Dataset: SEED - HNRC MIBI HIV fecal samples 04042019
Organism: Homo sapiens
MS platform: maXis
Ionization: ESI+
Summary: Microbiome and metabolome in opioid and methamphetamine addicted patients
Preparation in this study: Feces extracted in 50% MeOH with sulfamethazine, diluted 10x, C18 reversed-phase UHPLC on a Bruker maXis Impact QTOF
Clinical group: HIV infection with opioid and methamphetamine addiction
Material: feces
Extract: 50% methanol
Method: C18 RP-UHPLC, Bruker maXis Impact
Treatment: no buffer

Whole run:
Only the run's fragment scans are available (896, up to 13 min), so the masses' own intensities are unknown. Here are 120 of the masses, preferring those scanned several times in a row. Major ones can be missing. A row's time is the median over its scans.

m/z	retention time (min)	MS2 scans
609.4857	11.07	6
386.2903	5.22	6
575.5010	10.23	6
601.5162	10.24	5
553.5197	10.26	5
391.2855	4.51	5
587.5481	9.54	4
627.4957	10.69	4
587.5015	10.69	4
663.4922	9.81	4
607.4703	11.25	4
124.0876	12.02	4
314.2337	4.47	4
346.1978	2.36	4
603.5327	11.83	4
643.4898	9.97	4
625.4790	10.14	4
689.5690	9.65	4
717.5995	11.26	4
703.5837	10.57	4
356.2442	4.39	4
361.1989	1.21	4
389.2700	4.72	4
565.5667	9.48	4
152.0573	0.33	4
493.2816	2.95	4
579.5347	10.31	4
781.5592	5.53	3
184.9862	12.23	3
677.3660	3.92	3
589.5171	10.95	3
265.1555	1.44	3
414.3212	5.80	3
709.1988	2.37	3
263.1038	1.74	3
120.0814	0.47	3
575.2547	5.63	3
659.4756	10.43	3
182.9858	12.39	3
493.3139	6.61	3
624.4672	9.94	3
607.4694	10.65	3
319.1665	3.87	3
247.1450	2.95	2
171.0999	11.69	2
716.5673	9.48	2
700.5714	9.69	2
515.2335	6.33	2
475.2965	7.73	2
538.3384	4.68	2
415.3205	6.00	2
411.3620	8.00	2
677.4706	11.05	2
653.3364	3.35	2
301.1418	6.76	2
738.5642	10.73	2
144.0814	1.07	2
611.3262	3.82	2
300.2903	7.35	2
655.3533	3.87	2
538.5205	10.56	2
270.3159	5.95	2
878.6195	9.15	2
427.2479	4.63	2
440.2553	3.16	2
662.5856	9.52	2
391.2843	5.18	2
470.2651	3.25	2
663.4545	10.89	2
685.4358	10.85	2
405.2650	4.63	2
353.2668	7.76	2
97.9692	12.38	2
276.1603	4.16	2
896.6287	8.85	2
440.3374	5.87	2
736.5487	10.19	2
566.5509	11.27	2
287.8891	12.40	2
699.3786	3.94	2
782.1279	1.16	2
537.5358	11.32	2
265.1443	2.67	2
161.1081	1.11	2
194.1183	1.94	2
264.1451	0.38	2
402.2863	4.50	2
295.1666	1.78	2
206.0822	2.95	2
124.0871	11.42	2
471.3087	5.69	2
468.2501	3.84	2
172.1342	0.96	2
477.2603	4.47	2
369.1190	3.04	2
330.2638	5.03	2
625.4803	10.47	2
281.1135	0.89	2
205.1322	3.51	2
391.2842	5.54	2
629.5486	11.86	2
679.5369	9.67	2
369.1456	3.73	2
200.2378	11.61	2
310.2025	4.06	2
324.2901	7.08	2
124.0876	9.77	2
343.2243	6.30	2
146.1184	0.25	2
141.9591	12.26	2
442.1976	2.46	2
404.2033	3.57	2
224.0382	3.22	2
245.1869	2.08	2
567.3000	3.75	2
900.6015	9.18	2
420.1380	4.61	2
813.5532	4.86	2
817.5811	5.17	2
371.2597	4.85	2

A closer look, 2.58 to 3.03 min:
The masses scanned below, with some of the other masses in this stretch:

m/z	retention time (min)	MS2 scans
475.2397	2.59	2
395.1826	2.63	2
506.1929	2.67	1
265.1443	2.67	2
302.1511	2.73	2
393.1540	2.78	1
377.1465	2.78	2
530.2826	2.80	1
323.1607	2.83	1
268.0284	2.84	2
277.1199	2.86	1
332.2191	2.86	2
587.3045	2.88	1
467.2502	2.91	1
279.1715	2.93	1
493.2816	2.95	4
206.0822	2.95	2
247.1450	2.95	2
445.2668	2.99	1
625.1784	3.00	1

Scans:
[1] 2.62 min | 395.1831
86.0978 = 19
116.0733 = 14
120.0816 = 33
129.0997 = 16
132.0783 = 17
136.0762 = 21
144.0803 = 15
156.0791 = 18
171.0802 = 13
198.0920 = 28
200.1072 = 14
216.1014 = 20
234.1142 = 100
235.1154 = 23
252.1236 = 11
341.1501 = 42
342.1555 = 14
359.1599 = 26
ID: Likely formula C19H26N2O7 ([M+H]+, ion C19H27N2O7+). (p = 0.87). Likely class: Carboxylic acids and derivatives. A better scan would help confirm this.
Fragment ions: m/z 86.0978 C5H12N+; m/z 120.0816 C8H10N+; m/z 136.0762 C8H10NO+; m/z 144.0803 C10H10N+; m/z 171.0802 C12H11O+; m/z 198.0920 C13H12NO+; m/z 200.1072 C13H14NO+; m/z 216.1014 C13H14NO2+; m/z 234.1142 C13H16NO3+; m/z 252.1236 C13H18NO4+; m/z 341.1501 C19H21N2O4+ (loss of 3 H2O); m/z 359.1599 C19H23N2O5+ (loss of 2 H2O)

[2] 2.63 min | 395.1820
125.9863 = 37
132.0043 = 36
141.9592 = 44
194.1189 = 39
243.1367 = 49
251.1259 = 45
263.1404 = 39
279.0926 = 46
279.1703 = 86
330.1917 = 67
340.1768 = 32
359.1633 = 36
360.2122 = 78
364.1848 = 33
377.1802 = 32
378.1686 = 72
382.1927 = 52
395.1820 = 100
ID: Composition C19H27N2O7+; not identified further. A better scan would help confirm this.

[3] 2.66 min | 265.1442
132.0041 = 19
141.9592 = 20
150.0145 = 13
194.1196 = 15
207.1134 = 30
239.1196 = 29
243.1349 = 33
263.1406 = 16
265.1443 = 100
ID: Composition C15H21O4+; not identified further. A better scan would help confirm this. Some main peaks are unassigned, so the spectrum may be mixed.

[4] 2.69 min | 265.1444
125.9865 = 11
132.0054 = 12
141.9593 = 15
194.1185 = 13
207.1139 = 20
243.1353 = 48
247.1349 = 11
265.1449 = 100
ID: Composition C15H21O4+; not identified further. A better scan would help confirm this. Some main peaks are unassigned, so the spectrum may be mixed.

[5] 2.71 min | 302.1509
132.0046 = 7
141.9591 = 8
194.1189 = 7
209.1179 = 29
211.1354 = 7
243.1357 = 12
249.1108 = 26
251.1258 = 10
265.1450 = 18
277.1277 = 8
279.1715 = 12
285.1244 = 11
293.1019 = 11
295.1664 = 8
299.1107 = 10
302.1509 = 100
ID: Likely trp-pro, NC(Cc1c[nH]c2ccccc12)C(=O)N1CCCC1C(=O)O or a close isomer (C16H19N3O3, [M+H]+). A better scan would help confirm this. (p = 0.70).
Fragment ions: m/z 194.1189 C11H16NO2+; m/z 209.1179 C12H17O3+ (loss of C4H3N3); m/z 285.1244 C16H17N2O3+ (loss of NH3); m/z 302.1509 C16H20N3O3+ precursor
Structure candidates for C16H19N3O3 [M+H]+, most likely first: trp-pro, NC(Cc1c[nH]c2ccccc12)C(=O)N1CCCC1C(=O)O, p=0.30; NC(Cc1cc2ccccc2[nH]1)C(=O)N1CCCC1C(=O)O, p=0.03; something else, p=0.67

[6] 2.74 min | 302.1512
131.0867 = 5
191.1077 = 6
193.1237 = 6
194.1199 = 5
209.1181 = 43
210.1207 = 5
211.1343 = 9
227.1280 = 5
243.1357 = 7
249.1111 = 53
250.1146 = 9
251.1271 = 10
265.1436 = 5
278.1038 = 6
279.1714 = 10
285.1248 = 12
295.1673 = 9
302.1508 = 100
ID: [M+H]+ of C16H19N3O3; a weak lead is trp-pro, NC(Cc1c[nH]c2ccccc12)C(=O)N1CCCC1C(=O)O or something close to it. A better scan would help confirm this. (p = 0.69).
Fragment ions: m/z 131.0867 C10H11+; m/z 191.1077 C12H15O2+; m/z 193.1237 C12H17O2+; m/z 194.1199 C11H16NO2+; m/z 209.1181 C12H17O3+ (loss of C4H3N3); m/z 285.1248 C16H17N2O3+ (loss of NH3); m/z 302.1508 C16H20N3O3+ precursor
Structure candidates for C16H19N3O3 [M+H]+, most likely first: trp-pro, NC(Cc1c[nH]c2ccccc12)C(=O)N1CCCC1C(=O)O, p=0.30; NC(Cc1cc2ccccc2[nH]1)C(=O)N1CCCC1C(=O)O, p=0.03; something else, p=0.67

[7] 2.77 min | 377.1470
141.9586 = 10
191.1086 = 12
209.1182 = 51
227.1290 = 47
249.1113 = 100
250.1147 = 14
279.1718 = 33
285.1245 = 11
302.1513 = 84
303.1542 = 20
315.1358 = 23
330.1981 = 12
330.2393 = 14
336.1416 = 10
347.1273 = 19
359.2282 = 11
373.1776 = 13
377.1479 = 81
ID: [M+H]+ of C17H20N4O6; best candidate, uncertain: Riboflavin, Cc1cc2nc3c(=O)[nH]c(=O)nc-3n(CC(O)C(O)C(O)CO)c2cc1C. (p = 0.64). Likely class: Pteridines and derivatives. A better scan would help confirm this.
Fragment ions: m/z 191.1086 C12H15O2+; m/z 209.1182 C12H17O3+; m/z 285.1245 C16H17N2O3+ (loss of CH4N2O3); m/z 302.1513 C16H20N3O3+ (loss of CHNO3); m/z 377.1479 C17H21N4O6+ precursor
Structure candidates for C17H20N4O6 [M+H]+, most likely first: Riboflavin, Cc1cc2nc3c(=O)[nH]c(=O)nc-3n(CC(O)C(O)C(O)CO)c2cc1C, p=0.64; Cc1cccc2c1nc1c(=O)n(C)c(=O)nc-1n2CC(O)C(O)C(O)CO, p=0.07; Cc1cc2nc3[nH]c(=O)n(CC(O)C(O)C(O)CO)c(=O)c3nc2cc1C, p=0.06; Cc1cc2nc(-c3nnco3)c(=O)n(CC(O)C(O)C(O)CO)c2cc1C, p=0.05; something else, p=0.18

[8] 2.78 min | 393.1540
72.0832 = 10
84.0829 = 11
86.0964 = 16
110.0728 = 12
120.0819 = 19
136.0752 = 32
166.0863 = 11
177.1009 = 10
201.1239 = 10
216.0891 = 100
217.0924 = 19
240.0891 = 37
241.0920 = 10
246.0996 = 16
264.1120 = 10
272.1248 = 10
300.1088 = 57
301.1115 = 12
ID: [M+H]+ of C16H20N6O6; best candidate, uncertain: COC(=O)NC(C(=O)OC)C(O)Cc1c(C)nc2n(C)c3nc[nH]c3c(=O)n12. (p = 0.51).
Fragment ions: m/z 86.0964 C5H12N+; m/z 110.0728 C5H8N3+; m/z 120.0819 C8H10N+; m/z 136.0752 C8H10NO+; m/z 166.0863 C9H12NO2+; m/z 201.1239 C9H17N2O3+; m/z 264.1120 C11H14N5O3+; m/z 272.1248 C11H18N3O5+; m/z 300.1088 C14H14N5O3+ (loss of C2H7NO3)
Structure candidates for C16H20N6O6 [M+H]+, most likely first: COC(=O)NC(C(=O)OC)C(O)Cc1c(C)nc2n(C)c3nc[nH]c3c(=O)n12, p=0.51; something else, p=0.49

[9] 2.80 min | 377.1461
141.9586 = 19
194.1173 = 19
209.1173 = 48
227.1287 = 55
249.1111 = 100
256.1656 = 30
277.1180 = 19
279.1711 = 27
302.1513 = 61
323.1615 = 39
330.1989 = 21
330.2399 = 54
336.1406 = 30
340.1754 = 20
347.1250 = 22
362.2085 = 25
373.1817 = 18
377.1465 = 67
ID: Composition C17H21N4O6+; not identified further. A better scan would help confirm this.

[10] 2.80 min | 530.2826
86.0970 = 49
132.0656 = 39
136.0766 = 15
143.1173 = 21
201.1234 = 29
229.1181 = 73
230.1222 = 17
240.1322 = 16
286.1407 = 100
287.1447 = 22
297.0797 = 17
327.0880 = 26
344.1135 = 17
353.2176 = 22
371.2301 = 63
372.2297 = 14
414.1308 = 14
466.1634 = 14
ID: Ion formula probably C23H40N5O9+. (p = 0.56).
Fragment ions: m/z 86.0970 C5H12N+; m/z 132.0656 C5H10NO3+; m/z 136.0766 C8H10NO+; m/z 201.1234 C9H17N2O3+; m/z 229.1181 C10H17N2O4+; m/z 240.1322 C6H18N5O5+; m/z 286.1407 C12H20N3O5+; m/z 344.1135 C13H18N3O8+
Structure candidates for C23H39N5O9 [M+H]+, most likely first: CCC(C)C(N)C(=O)NC(CC(=O)O)C(=O)NC(CC(C)C)C(=O)NCC(=O)N1CC(O)CC1C(=O)O (in silico), p=0.13; something else, p=0.87

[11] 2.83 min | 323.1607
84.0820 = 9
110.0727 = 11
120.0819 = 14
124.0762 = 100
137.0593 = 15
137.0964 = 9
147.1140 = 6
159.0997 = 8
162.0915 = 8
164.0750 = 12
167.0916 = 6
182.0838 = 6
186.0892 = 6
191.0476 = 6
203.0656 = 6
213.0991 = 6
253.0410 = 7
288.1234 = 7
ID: Composition C16H23N2O5+; not identified further. A better scan would help confirm this. (p = 0.96).
Fragment ions: m/z 84.0820 C5H10N+; m/z 120.0819 C8H10N+; m/z 124.0762 C7H10NO+; m/z 137.0593 C8H9O2+; m/z 137.0964 C9H13O+; m/z 147.1140 C6H15N2O2+; m/z 162.0915 C10H12NO+; m/z 167.0916 C6H15O5+; m/z 182.0838 C9H12NO3+; m/z 191.0476 C9H7N2O3+; m/z 203.0656 C7H11N2O5+; m/z 288.1234 C16H18NO4+ (loss of H2O + NH3)

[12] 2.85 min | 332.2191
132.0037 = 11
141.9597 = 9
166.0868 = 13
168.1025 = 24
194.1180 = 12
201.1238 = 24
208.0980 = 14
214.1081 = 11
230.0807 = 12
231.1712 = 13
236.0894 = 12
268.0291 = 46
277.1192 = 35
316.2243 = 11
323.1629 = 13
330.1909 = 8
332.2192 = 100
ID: Composition C15H30N3O5+; not identified further. A better scan would help confirm this.

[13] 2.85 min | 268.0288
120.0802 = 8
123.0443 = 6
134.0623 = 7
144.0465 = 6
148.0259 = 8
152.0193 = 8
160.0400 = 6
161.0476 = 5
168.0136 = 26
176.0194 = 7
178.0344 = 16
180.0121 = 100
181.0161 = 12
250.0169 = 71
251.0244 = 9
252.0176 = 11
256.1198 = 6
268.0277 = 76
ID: Candidate ion formulas, none certain: C11H10NO5S+, score 0.50. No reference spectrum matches.

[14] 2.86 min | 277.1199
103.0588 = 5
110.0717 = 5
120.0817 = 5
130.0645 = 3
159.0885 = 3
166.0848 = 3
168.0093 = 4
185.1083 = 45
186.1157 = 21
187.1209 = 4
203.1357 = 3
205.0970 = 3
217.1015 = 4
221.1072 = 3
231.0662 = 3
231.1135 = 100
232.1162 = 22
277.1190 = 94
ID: Likely formula C14H16N2O4 ([M+H]+, ion C14H17N2O4+). (p = 0.82).
Fragment ions: m/z 120.0817 C8H10N+; m/z 185.1083 C12H13N2+ (loss of C2H4O4); m/z 231.1135 C13H15N2O2+ (loss of CH2O2); m/z 277.1190 C14H17N2O4+ precursor

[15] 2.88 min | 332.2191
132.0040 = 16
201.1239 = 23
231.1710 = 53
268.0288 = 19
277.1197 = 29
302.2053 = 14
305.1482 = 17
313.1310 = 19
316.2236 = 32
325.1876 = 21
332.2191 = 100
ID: Ion formula probably C15H30N3O5+. A better scan would help confirm this.

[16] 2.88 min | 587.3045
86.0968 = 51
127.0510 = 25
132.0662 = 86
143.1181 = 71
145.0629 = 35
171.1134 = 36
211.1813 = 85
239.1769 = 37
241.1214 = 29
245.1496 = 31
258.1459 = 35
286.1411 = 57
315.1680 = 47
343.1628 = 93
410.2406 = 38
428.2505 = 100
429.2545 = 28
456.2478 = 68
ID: Fragments with one fitting formula: 132.0662 C5H10NO3+, 86.0968 C5H12N+. Possible markers: 86.0968 (leucine or isoleucine immonium). Formula: undetermined. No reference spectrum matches.

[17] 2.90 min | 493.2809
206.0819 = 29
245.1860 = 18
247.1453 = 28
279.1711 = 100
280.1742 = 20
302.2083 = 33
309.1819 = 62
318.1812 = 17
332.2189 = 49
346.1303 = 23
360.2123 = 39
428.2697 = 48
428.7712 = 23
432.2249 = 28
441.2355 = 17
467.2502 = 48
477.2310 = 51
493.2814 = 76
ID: [M+H]+ of C28H36N4O4; a weak lead is O=C1C2c3cc(ccc3OC2c2ccc(O)cc2)C2CC(O)=NCCCN1CCCCNCCCN2 or something close to it. A better scan would help confirm this. (p = 0.51).
Fragment ions: m/z 206.0819 C11H12NO3+; m/z 245.1860 C12H25N2O3+; m/z 247.1453 C14H19N2O2+; m/z 279.1711 C15H23N2O3+; m/z 302.2083 C14H28N3O4+; m/z 309.1819 C16H25N2O4+; m/z 318.1812 C17H24N3O3+; m/z 360.2123 C23H26N3O+; m/z 493.2814 C28H37N4O4+ precursor
Structure candidates for C28H36N4O4 [M+H]+, most likely first: O=C1C2c3cc(ccc3OC2c2ccc(O)cc2)C2CC(O)=NCCCN1CCCCNCCCN2, p=0.31; O=C1CC2NCCCNCCCCN(CCCN1)C(=O)C=Cc1ccc(O)c(c1)Oc1ccc2cc1, p=0.11; O=C1CC2NCCCNCCCCN(CCCN1)C(=O)C1c3c(cccc32)OC1c1ccc(O)cc1, p=0.10; O=C1CC2NCCCCNCCCN(CCCN1)C(=O)C1c3cc2ccc3OC1c1ccc(O)cc1, p=0.05; something else, p=0.43

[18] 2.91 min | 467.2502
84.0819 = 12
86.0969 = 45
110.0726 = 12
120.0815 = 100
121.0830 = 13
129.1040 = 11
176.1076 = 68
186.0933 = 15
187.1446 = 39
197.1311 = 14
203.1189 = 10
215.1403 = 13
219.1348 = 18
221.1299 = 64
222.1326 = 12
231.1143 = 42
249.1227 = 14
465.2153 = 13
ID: Likely formula C22H34N4O7 ([M+H]+, ion C22H35N4O7+). (p = 0.96). Likely class: Polypeptides.
Fragment ions: m/z 84.0819 C5H10N+; m/z 86.0969 C5H12N+; m/z 110.0726 C5H8N3+; m/z 120.0815 C8H10N+; m/z 129.1040 C6H13N2O+; m/z 176.1076 C11H14NO+; m/z 186.0933 C12H12NO+; m/z 187.1446 C9H19N2O2+; m/z 197.1311 C10H17N2O2+; m/z 203.1189 C12H15N2O+; m/z 215.1403 C10H19N2O3+; m/z 219.1348 C9H19N2O4+; m/z 221.1299 C12H17N2O2+; m/z 231.1143 C13H15N2O2+
Structure candidates for C22H34N4O7 [M+H]+, most likely first: CC(C)CC(NC(=O)C(NC(=O)C(N)Cc1ccccc1)C(C)O)C(=O)NC(CO)C(=O)O (in silico), p=0.16; CCC(C)C(NC(=O)C(NC(=O)C(N)Cc1ccccc1)C(C)O)C(=O)NC(CO)C(=O)O (in silico), p=0.07; something else, p=0.77

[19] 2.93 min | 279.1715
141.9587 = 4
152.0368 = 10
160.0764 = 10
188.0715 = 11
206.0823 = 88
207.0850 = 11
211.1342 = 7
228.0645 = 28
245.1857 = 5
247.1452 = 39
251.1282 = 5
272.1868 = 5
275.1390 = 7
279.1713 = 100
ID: Composition C15H23N2O3+; not identified further. (p = 0.95). Likely class: Carboxylic acids and derivatives. A better scan would help confirm this.
Fragment ions: m/z 160.0764 C10H10NO+; m/z 206.0823 C11H12NO3+ (loss of C4H11N); m/z 211.1342 C12H19O3+ (loss of C3H4N2); m/z 247.1452 C14H19N2O2+ (loss of CH4O); m/z 279.1713 C15H23N2O3+ precursor

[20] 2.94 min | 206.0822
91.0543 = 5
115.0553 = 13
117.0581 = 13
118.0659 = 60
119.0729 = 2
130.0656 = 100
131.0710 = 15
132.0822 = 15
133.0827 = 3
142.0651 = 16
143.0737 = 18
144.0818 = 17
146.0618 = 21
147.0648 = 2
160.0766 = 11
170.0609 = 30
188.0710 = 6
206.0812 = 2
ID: [M+H]+, C11H11NO3, c1[nH]c2ccccc2c1CC(O)C(=O)O, Indolelactic acid [level 2]. Compound class: Indoles and derivatives.
Fragment ions: m/z 91.0543 C7H7+; m/z 115.0553 C9H7+ (loss of C2H5NO3); m/z 118.0659 C8H8N+ from *c1c[nH]c2ccccc12; m/z 130.0656 C9H8N+ indolylmethyl (quinolinium); m/z 132.0822 C9H10N+ from *Cc1c[nH]c2ccccc12; m/z 142.0651 C10H8N+ (loss of CH2O2 + H2O); m/z 144.0818 C10H10N+ (loss of CH2O3); m/z 146.0618 C9H8NO+ (loss of C2H4O2); m/z 160.0766 C10H10NO+ (loss of CH2O2); m/z 170.0609 C11H8NO+ (loss of 2 H2O); m/z 188.0710 C11H10NO2+ (loss of H2O); m/z 206.0812 C11H12NO3+ precursor

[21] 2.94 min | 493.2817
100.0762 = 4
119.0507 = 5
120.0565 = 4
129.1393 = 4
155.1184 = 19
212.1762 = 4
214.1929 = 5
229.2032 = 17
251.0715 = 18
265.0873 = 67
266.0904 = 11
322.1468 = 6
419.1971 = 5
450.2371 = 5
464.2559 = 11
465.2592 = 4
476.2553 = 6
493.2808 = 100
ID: [M+H]+ of C28H36N4O4; a weak lead is O=C1C2c3cc(ccc3OC2c2ccc(O)cc2)C2CC(O)=NCCCN1CCCCNCCCN2 or something close to it. (p = 0.51).
Fragment ions: m/z 100.0762 C5H10NO+; m/z 119.0507 C8H7O+; m/z 120.0565 C6H6N3+; m/z 129.1393 C7H17N2+; m/z 155.1184 C8H15N2O+; m/z 212.1762 C11H22N3O+; m/z 214.1929 C11H24N3O+; m/z 229.2032 C11H25N4O+; m/z 251.0715 C16H11O3+; m/z 265.0873 C17H13O3+; m/z 322.1468 C20H20NO3+; m/z 419.1971 C25H27N2O4+ (loss of C3H10N2); m/z 450.2371 C26H32N3O4+ (loss of C2H5N); m/z 464.2559 C27H34N3O4+ (loss of CH3N); m/z 476.2553 C28H34N3O4+ (loss of NH3); m/z 493.2808 C28H37N4O4+ precursor
Structure candidates for C28H36N4O4 [M+H]+, most likely first: O=C1C2c3cc(ccc3OC2c2ccc(O)cc2)C2CC(O)=NCCCN1CCCCNCCCN2, p=0.35; O=C1CC2NCCCNCCCCN(CCCN1)C(=O)C=Cc1ccc(O)c(c1)Oc1ccc2cc1, p=0.12; O=C1CC2NCCCNCCCCN(CCCN1)C(=O)C1c3c(cccc32)OC1c1ccc(O)cc1, p=0.11; O=C1CC2NCCCCNCCCN(CCCN1)C(=O)C1c3cc2ccc3OC1c1ccc(O)cc1, p=0.06; something else, p=0.36

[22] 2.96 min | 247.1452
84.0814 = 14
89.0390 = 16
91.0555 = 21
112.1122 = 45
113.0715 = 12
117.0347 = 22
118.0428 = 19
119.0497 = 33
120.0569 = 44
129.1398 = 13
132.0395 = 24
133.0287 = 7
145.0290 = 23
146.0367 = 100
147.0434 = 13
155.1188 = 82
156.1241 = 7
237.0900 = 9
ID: Candidate ion formulas, none certain: C14H19N2O2+, score 0.63. If C14H19N2O2+: peaks explained: 155.1188 C8H15N2O+, 147.0434 C9H7O2+, 145.0290 C9H5O2+, 133.0287 C8H5O2+, 119.0497 C8H7O+, 117.0347 C8H5O+, 113.0715 C5H9N2O+, 112.1122 C7H14N+, 91.0555 C7H7+, 89.0390 C7H5+, 84.0814 C5H10N+. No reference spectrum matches.

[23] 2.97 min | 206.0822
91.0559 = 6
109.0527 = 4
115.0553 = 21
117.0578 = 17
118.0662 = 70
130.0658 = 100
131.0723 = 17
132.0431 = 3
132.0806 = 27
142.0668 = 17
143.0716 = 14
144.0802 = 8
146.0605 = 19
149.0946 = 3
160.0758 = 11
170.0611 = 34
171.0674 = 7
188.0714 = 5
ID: C11H11NO3, seen as [M+H]+. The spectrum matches Indolelactic acid, O=C(O)C(O)Cc1c[nH]c2ccccc12 (MSI level 2). (Organoheterocyclic compounds > Indoles and derivatives).
Fragment ions: m/z 115.0553 C9H7+ (loss of C2H5NO3); m/z 118.0662 C8H8N+ from *c1c[nH]c2ccccc12; m/z 130.0658 C9H8N+ indolylmethyl (quinolinium); m/z 132.0806 C9H10N+ from *Cc1c[nH]c2ccccc12; m/z 142.0668 C10H8N+ (loss of CH2O2 + H2O); m/z 144.0802 C10H10N+ (loss of CH2O3); m/z 146.0605 C9H8NO+ (loss of C2H4O2); m/z 160.0758 C10H10NO+ (loss of CH2O2); m/z 170.0611 C11H8NO+ (loss of 2 H2O); m/z 188.0714 C11H10NO2+ (loss of H2O)

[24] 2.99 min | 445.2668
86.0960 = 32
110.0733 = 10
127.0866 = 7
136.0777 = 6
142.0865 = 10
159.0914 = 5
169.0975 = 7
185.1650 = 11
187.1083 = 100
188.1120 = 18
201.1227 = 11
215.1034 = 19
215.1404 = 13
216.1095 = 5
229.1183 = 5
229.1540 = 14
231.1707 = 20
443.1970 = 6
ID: Likely formula C20H36N4O7 ([M+H]+, ion C20H37N4O7+). (p = 0.95). Likely class: Polypeptides.
Fragment ions: m/z 86.0960 C5H12N+; m/z 127.0866 C6H11N2O+; m/z 136.0777 C8H10NO+; m/z 142.0865 C7H12NO2+; m/z 159.0914 C10H11N2+; m/z 169.0975 C8H13N2O2+; m/z 185.1650 C10H21N2O+; m/z 187.1083 C8H15N2O3+; m/z 201.1227 C9H17N2O3+; m/z 215.1034 C9H15N2O4+; m/z 215.1404 C10H19N2O3+; m/z 229.1183 C10H17N2O4+; m/z 229.1540 C11H21N2O3+; m/z 231.1707 C11H23N2O3+
Structure candidates for C20H36N4O7 [M+H]+, most likely first: CC(C)CC(NC(=O)C(NC(=O)C(N)CC(=O)O)C(C)C)C(=O)NC(C(=O)O)C(C)C (in silico), p=0.16; CCC(C)C(NC(=O)C(NC(=O)C(N)CC(=O)O)C(C)C)C(=O)NC(C(=O)O)C(C)C (in silico), p=0.05; something else, p=0.79

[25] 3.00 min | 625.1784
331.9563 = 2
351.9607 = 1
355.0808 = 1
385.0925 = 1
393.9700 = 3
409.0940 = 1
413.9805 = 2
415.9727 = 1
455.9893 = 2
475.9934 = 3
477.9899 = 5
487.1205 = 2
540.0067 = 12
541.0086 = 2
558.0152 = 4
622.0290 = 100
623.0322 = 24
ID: Composition C28H33O16+; not identified further. Some main peaks are unassigned, so the spectrum may be mixed.

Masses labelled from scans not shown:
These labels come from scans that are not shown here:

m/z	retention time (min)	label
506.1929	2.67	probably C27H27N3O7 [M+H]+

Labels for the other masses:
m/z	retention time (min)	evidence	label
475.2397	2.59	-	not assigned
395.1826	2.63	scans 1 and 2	probably C19H26N2O7 [M+H]+
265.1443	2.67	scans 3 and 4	probably C15H21O4+ (the spectrum may be mixed)
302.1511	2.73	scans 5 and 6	likely trp-pro or an isomer, C16H19N3O3 [M+H]+
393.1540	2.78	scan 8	tentatively COC(=O)NC(C(=O)OC)C(O)Cc1c(C)nc2n(C)c3nc[nH]c3c(=O)n12, C16H20N6O6 [M+H]+
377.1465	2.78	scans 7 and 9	tentatively Riboflavin, C17H20N4O6 [M+H]+
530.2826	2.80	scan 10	tentatively C23H40N5O9+
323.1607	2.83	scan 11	probably C16H23N2O5+
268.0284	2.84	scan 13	not assigned
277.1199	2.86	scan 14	probably C14H16N2O4 [M+H]+
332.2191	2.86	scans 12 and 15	probably C15H30N3O5+
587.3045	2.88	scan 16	not assigned
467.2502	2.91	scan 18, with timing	probably C22H34N4O7 [M+H]+, though it may just be [M+Na]+ of the molecule that gives 445.2668 (C20H36N4O7)
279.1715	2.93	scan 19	probably C15H23N2O3+
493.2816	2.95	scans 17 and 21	tentatively O=C1C2c3cc(ccc3OC2c2ccc(O)cc2)C2CC(O)=NCCCN1CCCCNCCCN2 or an isomer, C28H36N4O4 [M+H]+
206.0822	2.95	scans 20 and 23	putatively Indolelactic acid, C11H11NO3 [M+H]+
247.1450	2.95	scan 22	not assigned
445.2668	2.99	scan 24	probably C20H36N4O7 [M+H]+
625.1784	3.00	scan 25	probably C28H33O16+ (the spectrum may be mixed)